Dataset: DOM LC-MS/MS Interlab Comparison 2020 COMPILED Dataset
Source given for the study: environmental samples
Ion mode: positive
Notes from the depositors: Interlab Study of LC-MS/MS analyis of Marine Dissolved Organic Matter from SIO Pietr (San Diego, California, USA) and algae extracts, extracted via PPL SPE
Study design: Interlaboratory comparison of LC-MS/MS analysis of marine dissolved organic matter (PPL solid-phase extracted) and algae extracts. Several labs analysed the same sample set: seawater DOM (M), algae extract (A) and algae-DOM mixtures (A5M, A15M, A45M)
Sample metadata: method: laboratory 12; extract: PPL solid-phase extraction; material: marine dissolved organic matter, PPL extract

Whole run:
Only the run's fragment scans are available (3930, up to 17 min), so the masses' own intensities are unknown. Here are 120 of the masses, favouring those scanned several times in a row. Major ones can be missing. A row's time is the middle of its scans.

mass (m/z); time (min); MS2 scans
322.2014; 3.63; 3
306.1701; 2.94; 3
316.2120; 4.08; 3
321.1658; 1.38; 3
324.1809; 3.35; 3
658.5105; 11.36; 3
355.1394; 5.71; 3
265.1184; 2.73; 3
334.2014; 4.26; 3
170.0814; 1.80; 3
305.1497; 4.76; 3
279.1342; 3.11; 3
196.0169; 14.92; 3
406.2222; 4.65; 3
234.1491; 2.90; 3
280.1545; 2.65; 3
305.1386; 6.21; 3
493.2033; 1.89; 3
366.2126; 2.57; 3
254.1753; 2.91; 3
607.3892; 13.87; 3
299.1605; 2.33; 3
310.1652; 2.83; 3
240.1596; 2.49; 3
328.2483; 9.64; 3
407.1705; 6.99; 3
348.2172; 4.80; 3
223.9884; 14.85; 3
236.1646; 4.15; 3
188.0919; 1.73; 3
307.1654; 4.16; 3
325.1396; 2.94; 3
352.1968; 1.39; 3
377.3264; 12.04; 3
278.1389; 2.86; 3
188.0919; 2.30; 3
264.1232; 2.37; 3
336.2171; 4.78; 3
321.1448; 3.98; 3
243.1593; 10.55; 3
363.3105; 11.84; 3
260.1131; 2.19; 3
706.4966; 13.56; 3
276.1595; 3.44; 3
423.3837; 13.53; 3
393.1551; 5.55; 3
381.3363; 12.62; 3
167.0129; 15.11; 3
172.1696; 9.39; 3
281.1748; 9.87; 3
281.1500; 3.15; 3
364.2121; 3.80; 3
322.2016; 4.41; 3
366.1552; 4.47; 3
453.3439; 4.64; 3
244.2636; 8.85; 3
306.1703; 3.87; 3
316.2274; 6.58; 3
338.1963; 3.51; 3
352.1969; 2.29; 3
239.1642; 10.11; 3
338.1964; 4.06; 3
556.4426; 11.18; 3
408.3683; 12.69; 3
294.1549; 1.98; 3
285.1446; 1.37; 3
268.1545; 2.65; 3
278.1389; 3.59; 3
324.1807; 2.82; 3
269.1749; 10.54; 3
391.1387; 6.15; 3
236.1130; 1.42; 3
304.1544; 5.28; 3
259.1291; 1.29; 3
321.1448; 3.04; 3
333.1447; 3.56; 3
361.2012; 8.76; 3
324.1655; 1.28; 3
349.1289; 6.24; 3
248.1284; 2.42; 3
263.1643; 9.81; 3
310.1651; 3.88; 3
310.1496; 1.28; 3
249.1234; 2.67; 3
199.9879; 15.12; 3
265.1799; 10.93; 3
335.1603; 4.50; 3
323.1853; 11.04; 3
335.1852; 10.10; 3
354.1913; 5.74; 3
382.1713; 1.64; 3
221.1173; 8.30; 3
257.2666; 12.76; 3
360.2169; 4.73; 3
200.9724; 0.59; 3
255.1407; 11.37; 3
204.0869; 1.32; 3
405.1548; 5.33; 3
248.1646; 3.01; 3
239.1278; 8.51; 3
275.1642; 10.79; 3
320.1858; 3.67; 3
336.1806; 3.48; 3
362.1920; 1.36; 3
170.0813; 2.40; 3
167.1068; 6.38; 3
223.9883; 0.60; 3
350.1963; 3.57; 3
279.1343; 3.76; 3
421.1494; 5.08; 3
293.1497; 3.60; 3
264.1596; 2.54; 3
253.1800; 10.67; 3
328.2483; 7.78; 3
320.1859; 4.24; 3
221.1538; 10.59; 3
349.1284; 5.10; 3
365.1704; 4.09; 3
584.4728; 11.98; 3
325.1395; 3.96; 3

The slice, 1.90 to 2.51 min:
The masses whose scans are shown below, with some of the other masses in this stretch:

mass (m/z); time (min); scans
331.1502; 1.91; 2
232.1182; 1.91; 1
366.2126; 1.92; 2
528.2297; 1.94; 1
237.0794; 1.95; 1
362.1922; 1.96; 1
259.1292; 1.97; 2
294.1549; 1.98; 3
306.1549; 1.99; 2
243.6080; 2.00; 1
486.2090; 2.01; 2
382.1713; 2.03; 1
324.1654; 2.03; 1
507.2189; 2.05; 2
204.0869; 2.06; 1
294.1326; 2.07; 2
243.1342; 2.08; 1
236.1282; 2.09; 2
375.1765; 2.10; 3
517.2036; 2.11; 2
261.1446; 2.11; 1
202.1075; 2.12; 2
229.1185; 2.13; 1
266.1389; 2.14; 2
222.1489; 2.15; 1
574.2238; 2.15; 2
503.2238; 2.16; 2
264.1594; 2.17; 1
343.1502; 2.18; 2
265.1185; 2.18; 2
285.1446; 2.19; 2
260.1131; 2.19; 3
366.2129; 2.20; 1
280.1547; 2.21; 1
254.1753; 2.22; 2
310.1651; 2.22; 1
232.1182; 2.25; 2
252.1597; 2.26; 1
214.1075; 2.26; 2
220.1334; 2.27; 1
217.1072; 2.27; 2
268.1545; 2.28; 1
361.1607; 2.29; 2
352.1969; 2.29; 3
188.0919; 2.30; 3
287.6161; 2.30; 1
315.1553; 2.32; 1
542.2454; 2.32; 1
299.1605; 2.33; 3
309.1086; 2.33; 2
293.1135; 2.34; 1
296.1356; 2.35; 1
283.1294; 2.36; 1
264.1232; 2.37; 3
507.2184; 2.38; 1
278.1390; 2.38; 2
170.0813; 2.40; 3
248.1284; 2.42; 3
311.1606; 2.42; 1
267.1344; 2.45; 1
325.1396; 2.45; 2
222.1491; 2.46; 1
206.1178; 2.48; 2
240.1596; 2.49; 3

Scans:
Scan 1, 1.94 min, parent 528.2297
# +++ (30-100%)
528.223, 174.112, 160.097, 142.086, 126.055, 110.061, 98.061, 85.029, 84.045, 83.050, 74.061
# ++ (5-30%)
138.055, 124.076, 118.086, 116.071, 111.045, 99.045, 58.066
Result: Best ion formula, uncertain: C21H38NO14+.
Assigned peaks: 58.066: C3H8N+; 74.061: C3H8NO+; 83.050: C5H7O+; 84.045: C4H6NO+; 85.029: C4H5O2+; 98.061: C5H8NO+; 99.045: C5H7O2+; 110.061: C6H8NO+; 111.045: C6H7O2+; 116.071: C5H10NO2+; 118.086: C5H12NO2+; 124.076: C7H10NO+; 126.055: C6H8NO2+; 138.055: C7H8NO2+; 142.086: C7H12NO2+; 160.097: C7H14NO3+; 174.112: C8H16NO3+

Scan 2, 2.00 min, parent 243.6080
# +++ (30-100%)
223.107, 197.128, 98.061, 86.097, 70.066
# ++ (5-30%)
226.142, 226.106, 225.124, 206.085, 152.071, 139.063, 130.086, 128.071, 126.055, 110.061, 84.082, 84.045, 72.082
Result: Formula: undetermined. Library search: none.

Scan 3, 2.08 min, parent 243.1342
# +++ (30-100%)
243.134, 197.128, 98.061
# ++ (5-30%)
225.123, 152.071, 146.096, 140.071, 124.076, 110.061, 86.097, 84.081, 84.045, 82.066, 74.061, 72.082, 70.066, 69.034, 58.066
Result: Composition C11H19N2O4+; not identified further.
Assigned peaks: 58.066: C3H8N+; 69.034: C4H5O+; 70.066: C4H8N+; 72.082: C4H10N+; 74.061: C3H8NO+; 82.066: C5H8N+; 84.045: C4H6NO+; 84.081: C5H10N+; 86.097: C5H12N+; 98.061: C5H8NO+; 110.061: C6H8NO+; 124.076: C7H10NO+; 140.071: C7H10NO2+; 146.096: C10H12N+; 152.071: C8H10NO2+; 197.128: C10H17N2O2+; 225.123: C11H17N2O3+; 243.134: C11H19N2O4+ precursor

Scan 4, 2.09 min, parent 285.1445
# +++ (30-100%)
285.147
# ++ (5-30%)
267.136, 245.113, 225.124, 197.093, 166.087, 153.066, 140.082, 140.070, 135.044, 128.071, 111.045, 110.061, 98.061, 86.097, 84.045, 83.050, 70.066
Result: Composition C13H21N2O5+; not identified further. This ion alone may not settle the call.
Assigned peaks: 70.066: C4H8N+; 83.050: C5H7O+; 84.045: C4H6NO+; 86.097: C5H12N+; 98.061: C5H8NO+; 110.061: C6H8NO+; 111.045: C6H7O2+; 128.071: C6H10NO2+; 135.044: C8H7O2+; 140.070: C7H10NO2+; 153.066: C7H9N2O2+; 166.087: C9H12NO2+; 197.093: C9H13N2O3+; 225.124: C11H17N2O3+; 267.136: C13H19N2O4+; 285.147: C13H21N2O5+ precursor

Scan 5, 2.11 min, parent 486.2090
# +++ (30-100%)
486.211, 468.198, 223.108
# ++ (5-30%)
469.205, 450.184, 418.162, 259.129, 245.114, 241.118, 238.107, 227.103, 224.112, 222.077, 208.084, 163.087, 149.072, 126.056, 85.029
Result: Best ion formula, uncertain: C21H32N3O10+.
Assigned peaks: 85.029: C4H5O2+; 126.056: C6H8NO2+; 149.072: C8H9N2O+; 163.087: C9H11N2O+; 222.077: C11H12NO4+; 223.108: C11H15N2O3+; 227.103: C10H15N2O4+; 238.107: C12H16NO4+; 241.118: C11H17N2O4+; 245.114: C10H17N2O5+; 259.129: C11H19N2O5+; 418.162: C20H24N3O7+; 468.198: C21H30N3O9+; 486.211: C21H32N3O10+ precursor

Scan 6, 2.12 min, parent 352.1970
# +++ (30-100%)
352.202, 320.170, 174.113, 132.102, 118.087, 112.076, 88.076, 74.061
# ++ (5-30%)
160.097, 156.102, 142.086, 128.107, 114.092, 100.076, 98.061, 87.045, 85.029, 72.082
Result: Mass differences fit CH4O to 320.170. Tentative formulas, best first: C15H30NO8+, score 0.83. Assuming C15H30NO8+: assigned ions: 320.170 C14H26NO7+, 174.113 C8H16NO3+, 160.097 C7H14NO3+, 156.102 C8H14NO2+, 87.045 C4H7O2+, 85.029 C4H5O2+. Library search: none.

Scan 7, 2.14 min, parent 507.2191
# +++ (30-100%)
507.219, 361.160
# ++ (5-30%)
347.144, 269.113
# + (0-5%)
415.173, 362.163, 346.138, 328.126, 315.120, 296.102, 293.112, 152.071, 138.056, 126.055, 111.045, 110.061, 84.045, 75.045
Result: Best ion formula, uncertain: C21H35N2O12+.
Assigned peaks: 110.061: C6H8NO+; 126.055: C6H8NO2+; 138.056: C7H8NO2+; 315.120: C13H19N2O7+; 507.219: C21H35N2O12+ precursor

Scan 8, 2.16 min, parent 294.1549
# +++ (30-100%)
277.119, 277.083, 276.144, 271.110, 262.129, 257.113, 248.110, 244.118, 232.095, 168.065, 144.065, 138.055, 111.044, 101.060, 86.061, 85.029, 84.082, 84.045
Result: Likely formula C12H23NO7 ([M+H]+, ion C12H24NO7+).
Assigned peaks: 84.045: C4H6NO+; 84.082: C5H10N+; 85.029: C4H5O2+; 86.061: C4H8NO+; 101.060: C5H9O2+; 111.044: C6H7O2+; 138.055: C7H8NO2+; 144.065: C6H10NO3+; 244.118: C11H18NO5+; 262.129: C11H20NO6+

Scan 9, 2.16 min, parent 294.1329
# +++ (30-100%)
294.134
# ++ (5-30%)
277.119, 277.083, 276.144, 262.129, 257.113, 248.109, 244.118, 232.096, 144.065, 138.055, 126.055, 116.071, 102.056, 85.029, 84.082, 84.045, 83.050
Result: By mass alone: 144.065 C6H10NO3+, 138.055 C7H8NO2+, 126.055 C6H8NO2+, 116.071 C5H10NO2+, 102.056 C4H8NO2+, 85.029 C4H5O2+, 84.082 C5H10N+, 84.045 C4H6NO+, 83.050 C5H7O+. Formula: undetermined. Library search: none.

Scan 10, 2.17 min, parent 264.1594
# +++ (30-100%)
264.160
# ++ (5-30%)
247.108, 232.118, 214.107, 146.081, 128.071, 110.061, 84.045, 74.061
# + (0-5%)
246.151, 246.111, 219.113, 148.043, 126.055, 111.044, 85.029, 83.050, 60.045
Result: Composition C15H22NO3+; not identified further.
Assigned peaks: 60.045: C2H6NO+; 74.061: C3H8NO+; 83.050: C5H7O+; 84.045: C4H6NO+; 85.029: C4H5O2+; 110.061: C6H8NO+; 111.044: C6H7O2+; 126.055: C6H8NO2+; 128.071: C6H10NO2+; 146.081: C6H12NO3+; 264.160: C15H22NO3+ precursor

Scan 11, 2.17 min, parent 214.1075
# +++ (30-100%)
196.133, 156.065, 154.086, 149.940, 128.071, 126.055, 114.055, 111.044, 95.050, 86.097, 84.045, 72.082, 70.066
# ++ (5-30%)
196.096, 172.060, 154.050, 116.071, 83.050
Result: Composition C10H16NO4+; not identified further. Possibly formed in the source.
Assigned peaks: 70.066: C4H8N+; 72.082: C4H10N+; 83.050: C5H7O+; 84.045: C4H6NO+; 86.097: C5H12N+; 95.050: C6H7O+; 111.044: C6H7O2+; 114.055: C5H8NO2+; 116.071: C5H10NO2+; 126.055: C6H8NO2+; 128.071: C6H10NO2+; 154.050: C7H8NO3+; 154.086: C8H12NO2+; 156.065: C7H10NO3+; 172.060: C7H10NO4+

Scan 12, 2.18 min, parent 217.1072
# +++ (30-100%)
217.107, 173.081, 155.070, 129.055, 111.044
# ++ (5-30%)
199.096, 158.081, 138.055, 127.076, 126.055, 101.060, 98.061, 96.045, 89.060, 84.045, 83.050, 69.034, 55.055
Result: [M+H]+ of C10H16O5; a weak lead is Lactone G (AA-DEG), O=C1CCCCC(=O)OCCOCCO1 or something close to it.
Ranked candidates for C10H16O5 [M+H]+: Lactone G (AA-DEG), O=C1CCCCC(=O)OCCOCCO1, p=0.40; none of these, p=0.60
Assigned peaks: 55.055: C4H7+; 69.034: C4H5O+; 83.050: C5H7O+; 89.060: C4H9O2+; 101.060: C5H9O2+; 111.044: C6H7O2+; 127.076: C7H11O2+; 129.055: C6H9O3+; 155.070: C8H11O3+; 173.081: C8H13O4+; 217.107: C10H17O5+ precursor

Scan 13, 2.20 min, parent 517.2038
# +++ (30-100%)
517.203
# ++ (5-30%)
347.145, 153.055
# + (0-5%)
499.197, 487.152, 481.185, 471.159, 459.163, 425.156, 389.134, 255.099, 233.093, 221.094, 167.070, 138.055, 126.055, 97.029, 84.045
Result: Likely formula C22H32N2O12 ([M+H]+, ion C22H33N2O12+).
Ranked candidates for C22H32N2O12 [M+H]+: COC1=C(NC(CCC(NC2=C(OC)C(=O)CC(O)(CO)C2)C(=O)O)C(=O)O)CC(O)(CO)CC1=O (in silico), p=0.12; none of these, p=0.88
Assigned peaks: 84.045: C4H6NO+; 97.029: C5H5O2+; 126.055: C6H8NO2+; 138.055: C7H8NO2+; 153.055: C8H9O3+; 167.070: C9H11O3+; 221.094: C11H13N2O3+; 233.093: C12H13N2O3+; 255.099: C11H15N2O5+; 347.145: C14H23N2O8+; 389.134: C16H23NO10+•; 425.156: C19H25N2O9+; 459.163: C19H27N2O11+; 481.185: C22H29N2O10+; 517.203: C22H33N2O12+ precursor

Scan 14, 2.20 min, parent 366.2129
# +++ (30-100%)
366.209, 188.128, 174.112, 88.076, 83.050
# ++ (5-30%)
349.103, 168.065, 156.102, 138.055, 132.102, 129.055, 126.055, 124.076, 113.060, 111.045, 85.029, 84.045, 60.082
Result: Tentative formulas, best first: C16H32NO8+, score 0.77. Assuming C16H32NO8+: fragments: 188.128 C9H18NO3+, 174.112 C8H16NO3+, 168.065 C8H10NO3+, 156.102 C8H14NO2+, 129.055 C6H9O3+, 113.060 C6H9O2+, 111.045 C6H7O2+, 85.029 C4H5O2+, 83.050 C5H7O+. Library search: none.

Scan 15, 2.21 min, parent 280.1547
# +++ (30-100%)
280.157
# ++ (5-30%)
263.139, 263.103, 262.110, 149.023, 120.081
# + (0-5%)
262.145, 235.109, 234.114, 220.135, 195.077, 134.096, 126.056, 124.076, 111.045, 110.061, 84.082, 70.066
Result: Composition C15H22NO4+; not identified further.
Assigned peaks: 70.066: C4H8N+; 84.082: C5H10N+; 110.061: C6H8NO+; 111.045: C6H7O2+; 120.081: C8H10N+; 124.076: C7H10NO+; 126.056: C6H8NO2+; 134.096: C9H12N+; 149.023: C8H5O3+; 220.135: C13H18NO2+; 234.114: C13H16NO3+; 262.145: C15H20NO3+; 280.157: C15H22NO4+ precursor

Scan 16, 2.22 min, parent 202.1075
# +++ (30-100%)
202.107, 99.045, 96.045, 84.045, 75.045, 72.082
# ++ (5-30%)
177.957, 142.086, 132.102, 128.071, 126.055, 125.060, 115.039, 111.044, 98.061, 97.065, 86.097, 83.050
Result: Composition C9H16NO4+; not identified further.
Assigned peaks: 72.082: C4H10N+; 75.045: C3H7O2+; 83.050: C5H7O+; 84.045: C4H6NO+; 86.097: C5H12N+; 96.045: C5H6NO+; 97.065: C6H9O+; 98.061: C5H8NO+; 99.045: C5H7O2+; 111.044: C6H7O2+; 115.039: C5H7O3+; 125.060: C7H9O2+; 126.055: C6H8NO2+; 128.071: C6H10NO2+; 132.102: C6H14NO2+; 142.086: C7H12NO2+; 202.107: C9H16NO4+ precursor

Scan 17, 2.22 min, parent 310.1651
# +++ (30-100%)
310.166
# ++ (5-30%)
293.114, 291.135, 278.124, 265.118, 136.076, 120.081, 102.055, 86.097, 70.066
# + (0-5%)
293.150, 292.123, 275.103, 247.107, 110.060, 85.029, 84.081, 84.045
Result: Best ion formula, uncertain: C16H24NO5+. This ion alone may not settle the call.
Assigned peaks: 70.066: C4H8N+; 84.045: C4H6NO+; 84.081: C5H10N+; 85.029: C4H5O2+; 86.097: C5H12N+; 102.055: C4H8NO2+; 110.060: C6H8NO+; 120.081: C8H10N+; 136.076: C8H10NO+; 310.166: C16H24NO5+ precursor

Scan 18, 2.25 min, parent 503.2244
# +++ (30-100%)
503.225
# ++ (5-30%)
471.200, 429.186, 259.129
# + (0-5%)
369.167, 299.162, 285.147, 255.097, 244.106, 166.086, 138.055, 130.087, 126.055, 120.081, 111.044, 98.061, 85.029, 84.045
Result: Mass differences fit CH4O to 471.200. By mass alone: 138.055 C7H8NO2+, 130.087 C6H12NO2+, 126.055 C6H8NO2+, 120.081 C8H10N+, 111.044 C6H7O2+, 98.061 C5H8NO+, 85.029 C4H5O2+, 84.045 C4H6NO+. Formula: undetermined. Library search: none.

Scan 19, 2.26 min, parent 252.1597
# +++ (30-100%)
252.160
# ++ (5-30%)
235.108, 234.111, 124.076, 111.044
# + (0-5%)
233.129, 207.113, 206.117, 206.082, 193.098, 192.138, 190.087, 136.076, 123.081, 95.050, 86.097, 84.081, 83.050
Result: Best ion formula, uncertain: C14H22NO3+.
Assigned peaks: 83.050: C5H7O+; 84.081: C5H10N+; 86.097: C5H12N+; 95.050: C6H7O+; 111.044: C6H7O2+; 124.076: C7H10NO+; 136.076: C8H10NO+; 190.087: C11H12NO2+; 192.138: C12H18NO+; 252.160: C14H22NO3+ precursor

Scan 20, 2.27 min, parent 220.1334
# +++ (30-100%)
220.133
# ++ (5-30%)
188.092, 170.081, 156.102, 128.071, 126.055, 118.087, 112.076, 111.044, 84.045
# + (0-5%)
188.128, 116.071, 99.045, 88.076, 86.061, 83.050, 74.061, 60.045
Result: Likely formula C13H17NO2 ([M+H]+, ion C13H18NO2+).
Assigned peaks: 60.045: C2H6NO+; 74.061: C3H8NO+; 83.050: C5H7O+; 84.045: C4H6NO+; 86.061: C4H8NO+; 88.076: C4H10NO+; 99.045: C5H7O2+; 111.044: C6H7O2+; 112.076: C6H10NO+; 116.071: C5H10NO2+; 118.087: C5H12NO2+; 126.055: C6H8NO2+; 128.071: C6H10NO2+; 156.102: C8H14NO2+; 220.133: C13H18NO2+ precursor

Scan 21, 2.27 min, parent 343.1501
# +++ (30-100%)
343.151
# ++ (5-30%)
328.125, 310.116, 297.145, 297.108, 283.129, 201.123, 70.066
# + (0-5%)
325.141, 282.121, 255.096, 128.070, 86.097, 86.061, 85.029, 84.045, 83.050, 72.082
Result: Likely formula C15H22N2O7 ([M+H]+, ion C15H23N2O7+).
Assigned peaks: 70.066: C4H8N+; 72.082: C4H10N+; 83.050: C5H7O+; 84.045: C4H6NO+; 85.029: C4H5O2+; 86.061: C4H8NO+; 86.097: C5H12N+; 128.070: C6H10NO2+; 282.121: C13H18N2O5+•; 297.145: C14H21N2O5+; 310.116: C14H18N2O6+•; 325.141: C15H21N2O6+; 343.151: C15H23N2O7+ precursor

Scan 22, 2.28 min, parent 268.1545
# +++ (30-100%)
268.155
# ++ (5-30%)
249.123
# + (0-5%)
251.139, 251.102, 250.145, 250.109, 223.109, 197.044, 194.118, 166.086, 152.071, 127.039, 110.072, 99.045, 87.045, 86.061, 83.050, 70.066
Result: Best ion formula, uncertain: C14H22NO4+.
Assigned peaks: 70.066: C4H8N+; 83.050: C5H7O+; 86.061: C4H8NO+; 87.045: C4H7O2+; 99.045: C5H7O2+; 127.039: C6H7O3+; 152.071: C8H10NO2+; 166.086: C9H12NO2+; 194.118: C11H16NO2+; 250.145: C14H20NO3+; 268.155: C14H22NO4+ precursor

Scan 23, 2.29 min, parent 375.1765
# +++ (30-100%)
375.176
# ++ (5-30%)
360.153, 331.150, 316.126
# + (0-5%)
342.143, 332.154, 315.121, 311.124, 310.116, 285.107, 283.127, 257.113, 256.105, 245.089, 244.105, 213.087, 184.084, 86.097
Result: Likely formula C16H26N2O8 ([M+H]+, ion C16H27N2O8+).

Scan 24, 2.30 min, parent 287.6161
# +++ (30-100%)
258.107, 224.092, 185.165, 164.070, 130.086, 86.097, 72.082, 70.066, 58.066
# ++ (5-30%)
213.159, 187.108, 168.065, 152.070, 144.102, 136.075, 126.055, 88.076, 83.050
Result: By mass alone: 86.097 C5H12N+, 83.050 C5H7O+. Formula: undetermined. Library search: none.

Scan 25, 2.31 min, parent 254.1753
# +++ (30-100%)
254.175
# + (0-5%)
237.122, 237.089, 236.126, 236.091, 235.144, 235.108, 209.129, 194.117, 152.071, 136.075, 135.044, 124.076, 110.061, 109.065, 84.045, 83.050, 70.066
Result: Best ion formula, uncertain: C14H24NO3+.
Assigned peaks: 70.066: C4H8N+; 83.050: C5H7O+; 84.045: C4H6NO+; 109.065: C7H9O+; 110.061: C6H8NO+; 124.076: C7H10NO+; 135.044: C8H7O2+; 136.075: C8H10NO+; 152.071: C8H10NO2+; 194.117: C11H16NO2+; 254.175: C14H24NO3+ precursor

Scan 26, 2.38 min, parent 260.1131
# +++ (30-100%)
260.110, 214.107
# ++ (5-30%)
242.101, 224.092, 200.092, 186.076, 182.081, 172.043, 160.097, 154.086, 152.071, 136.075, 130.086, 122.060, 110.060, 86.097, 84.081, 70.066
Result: Mass differences fit 2 H2O to 224.092, CH2O2 to 214.107, C2H4O2 to 200.092, C6H8O6 to 84.081. By mass alone: 122.060 C7H8NO+, 110.060 C6H8NO+, 86.097 C5H12N+, 84.081 C5H10N+, 70.066 C4H8N+. Formula: undetermined. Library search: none.

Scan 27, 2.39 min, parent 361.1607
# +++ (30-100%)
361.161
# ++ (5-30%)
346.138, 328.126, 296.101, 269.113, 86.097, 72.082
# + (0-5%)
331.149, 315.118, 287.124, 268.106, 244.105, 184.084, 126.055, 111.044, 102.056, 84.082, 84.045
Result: Best ion formula, uncertain: C15H25N2O8+. This ion alone may not settle the call.
Assigned peaks: 72.082: C4H10N+; 84.045: C4H6NO+; 84.082: C5H10N+; 86.097: C5H12N+; 102.056: C4H8NO2+; 111.044: C6H7O2+; 126.055: C6H8NO2+; 184.084: C8H12N2O3+•; 268.106: C12H16N2O5+•; 287.124: C12H19N2O6+; 296.101: C13H16N2O6+•; 346.138: C14H22N2O8+•; 361.161: C15H25N2O8+ precursor

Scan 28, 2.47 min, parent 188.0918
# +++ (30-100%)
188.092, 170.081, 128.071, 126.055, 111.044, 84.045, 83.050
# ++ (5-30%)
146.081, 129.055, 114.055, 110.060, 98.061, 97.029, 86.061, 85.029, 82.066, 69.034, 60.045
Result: Composition C8H14NO4+; not identified further. Likely class: Organooxygen compounds.
Assigned peaks: 60.045: C2H6NO+; 69.034: C4H5O+; 82.066: C5H8N+; 83.050: C5H7O+; 84.045: C4H6NO+; 85.029: C4H5O2+; 86.061: C4H8NO+; 97.029: C5H5O2+; 98.061: C5H8NO+; 110.060: C6H8NO+; 111.044: C6H7O2+; 114.055: C5H8NO2+; 126.055: C6H8NO2+; 128.071: C6H10NO2+; 129.055: C6H9O3+; 146.081: C6H12NO3+; 170.081: C8H12NO3+; 188.092: C8H14NO4+ precursor

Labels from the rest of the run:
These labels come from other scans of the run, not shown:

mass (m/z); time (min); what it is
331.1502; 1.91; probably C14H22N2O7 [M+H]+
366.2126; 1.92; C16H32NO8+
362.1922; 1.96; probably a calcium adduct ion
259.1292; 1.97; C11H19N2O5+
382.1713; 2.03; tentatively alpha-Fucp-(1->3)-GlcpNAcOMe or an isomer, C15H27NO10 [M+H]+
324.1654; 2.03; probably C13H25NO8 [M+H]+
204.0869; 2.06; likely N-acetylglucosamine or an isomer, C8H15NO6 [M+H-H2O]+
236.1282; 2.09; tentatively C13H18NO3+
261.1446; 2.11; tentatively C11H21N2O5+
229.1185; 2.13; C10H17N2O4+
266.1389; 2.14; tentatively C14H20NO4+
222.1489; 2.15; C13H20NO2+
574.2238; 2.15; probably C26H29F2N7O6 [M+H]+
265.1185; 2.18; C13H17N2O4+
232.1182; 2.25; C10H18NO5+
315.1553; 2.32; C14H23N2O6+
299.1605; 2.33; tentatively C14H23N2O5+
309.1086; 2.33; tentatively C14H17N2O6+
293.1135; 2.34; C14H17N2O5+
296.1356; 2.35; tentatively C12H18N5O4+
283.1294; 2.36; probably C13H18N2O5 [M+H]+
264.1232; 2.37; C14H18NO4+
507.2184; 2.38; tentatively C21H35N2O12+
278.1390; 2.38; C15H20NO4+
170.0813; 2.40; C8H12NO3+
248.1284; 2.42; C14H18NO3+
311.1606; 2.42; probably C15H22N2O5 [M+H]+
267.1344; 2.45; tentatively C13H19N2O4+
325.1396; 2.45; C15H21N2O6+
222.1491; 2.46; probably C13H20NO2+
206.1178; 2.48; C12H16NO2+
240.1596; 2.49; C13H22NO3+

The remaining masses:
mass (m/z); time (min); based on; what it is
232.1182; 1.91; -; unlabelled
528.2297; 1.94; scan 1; tentatively C21H38NO14+
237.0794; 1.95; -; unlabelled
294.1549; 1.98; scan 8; probably C12H23NO7 [M+H]+
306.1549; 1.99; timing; probably [M+H-H2O]+ of the molecule that gives 324.1654 (C13H25NO8)
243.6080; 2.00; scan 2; unlabelled
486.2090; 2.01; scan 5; tentatively C21H32N3O10+
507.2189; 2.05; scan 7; tentatively C21H35N2O12+
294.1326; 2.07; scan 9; unlabelled
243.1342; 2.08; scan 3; C11H19N2O4+
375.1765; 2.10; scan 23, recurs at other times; probably C16H26N2O8 [M+H]+ (perhaps background, or a peak's tail)
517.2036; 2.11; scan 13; probably C22H32N2O12 [M+H]+
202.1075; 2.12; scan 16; C9H16NO4+
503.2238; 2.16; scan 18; unlabelled
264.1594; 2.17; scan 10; C15H22NO3+
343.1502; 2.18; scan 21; probably C15H22N2O7 [M+H]+
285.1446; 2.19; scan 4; probably C13H21N2O5+
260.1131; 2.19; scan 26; unlabelled
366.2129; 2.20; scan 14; unlabelled
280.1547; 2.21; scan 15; C15H22NO4+
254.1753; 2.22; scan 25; tentatively C14H24NO3+
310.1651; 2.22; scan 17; tentatively C16H24NO5+
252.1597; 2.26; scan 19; tentatively C14H22NO3+
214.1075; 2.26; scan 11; C10H16NO4+
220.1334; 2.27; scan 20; probably C13H17NO2 [M+H]+
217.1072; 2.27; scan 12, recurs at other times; tentatively Lactone G (AA-DEG) or an isomer, C10H16O5 [M+H]+, usually a lab contaminant (perhaps background, or a peak's tail)
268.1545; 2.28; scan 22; tentatively C14H22NO4+
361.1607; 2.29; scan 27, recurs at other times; tentatively C15H25N2O8+ (perhaps background, or a peak's tail)
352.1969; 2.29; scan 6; unlabelled
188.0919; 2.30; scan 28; C8H14NO4+
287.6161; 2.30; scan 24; unlabelled
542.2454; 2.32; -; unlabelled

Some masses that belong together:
- At 2.03 min, 2 masses probably come from one molecule, C13H25NO8: 324.1654 [M+H]+ and 306.1549 [M+H-H2O]+.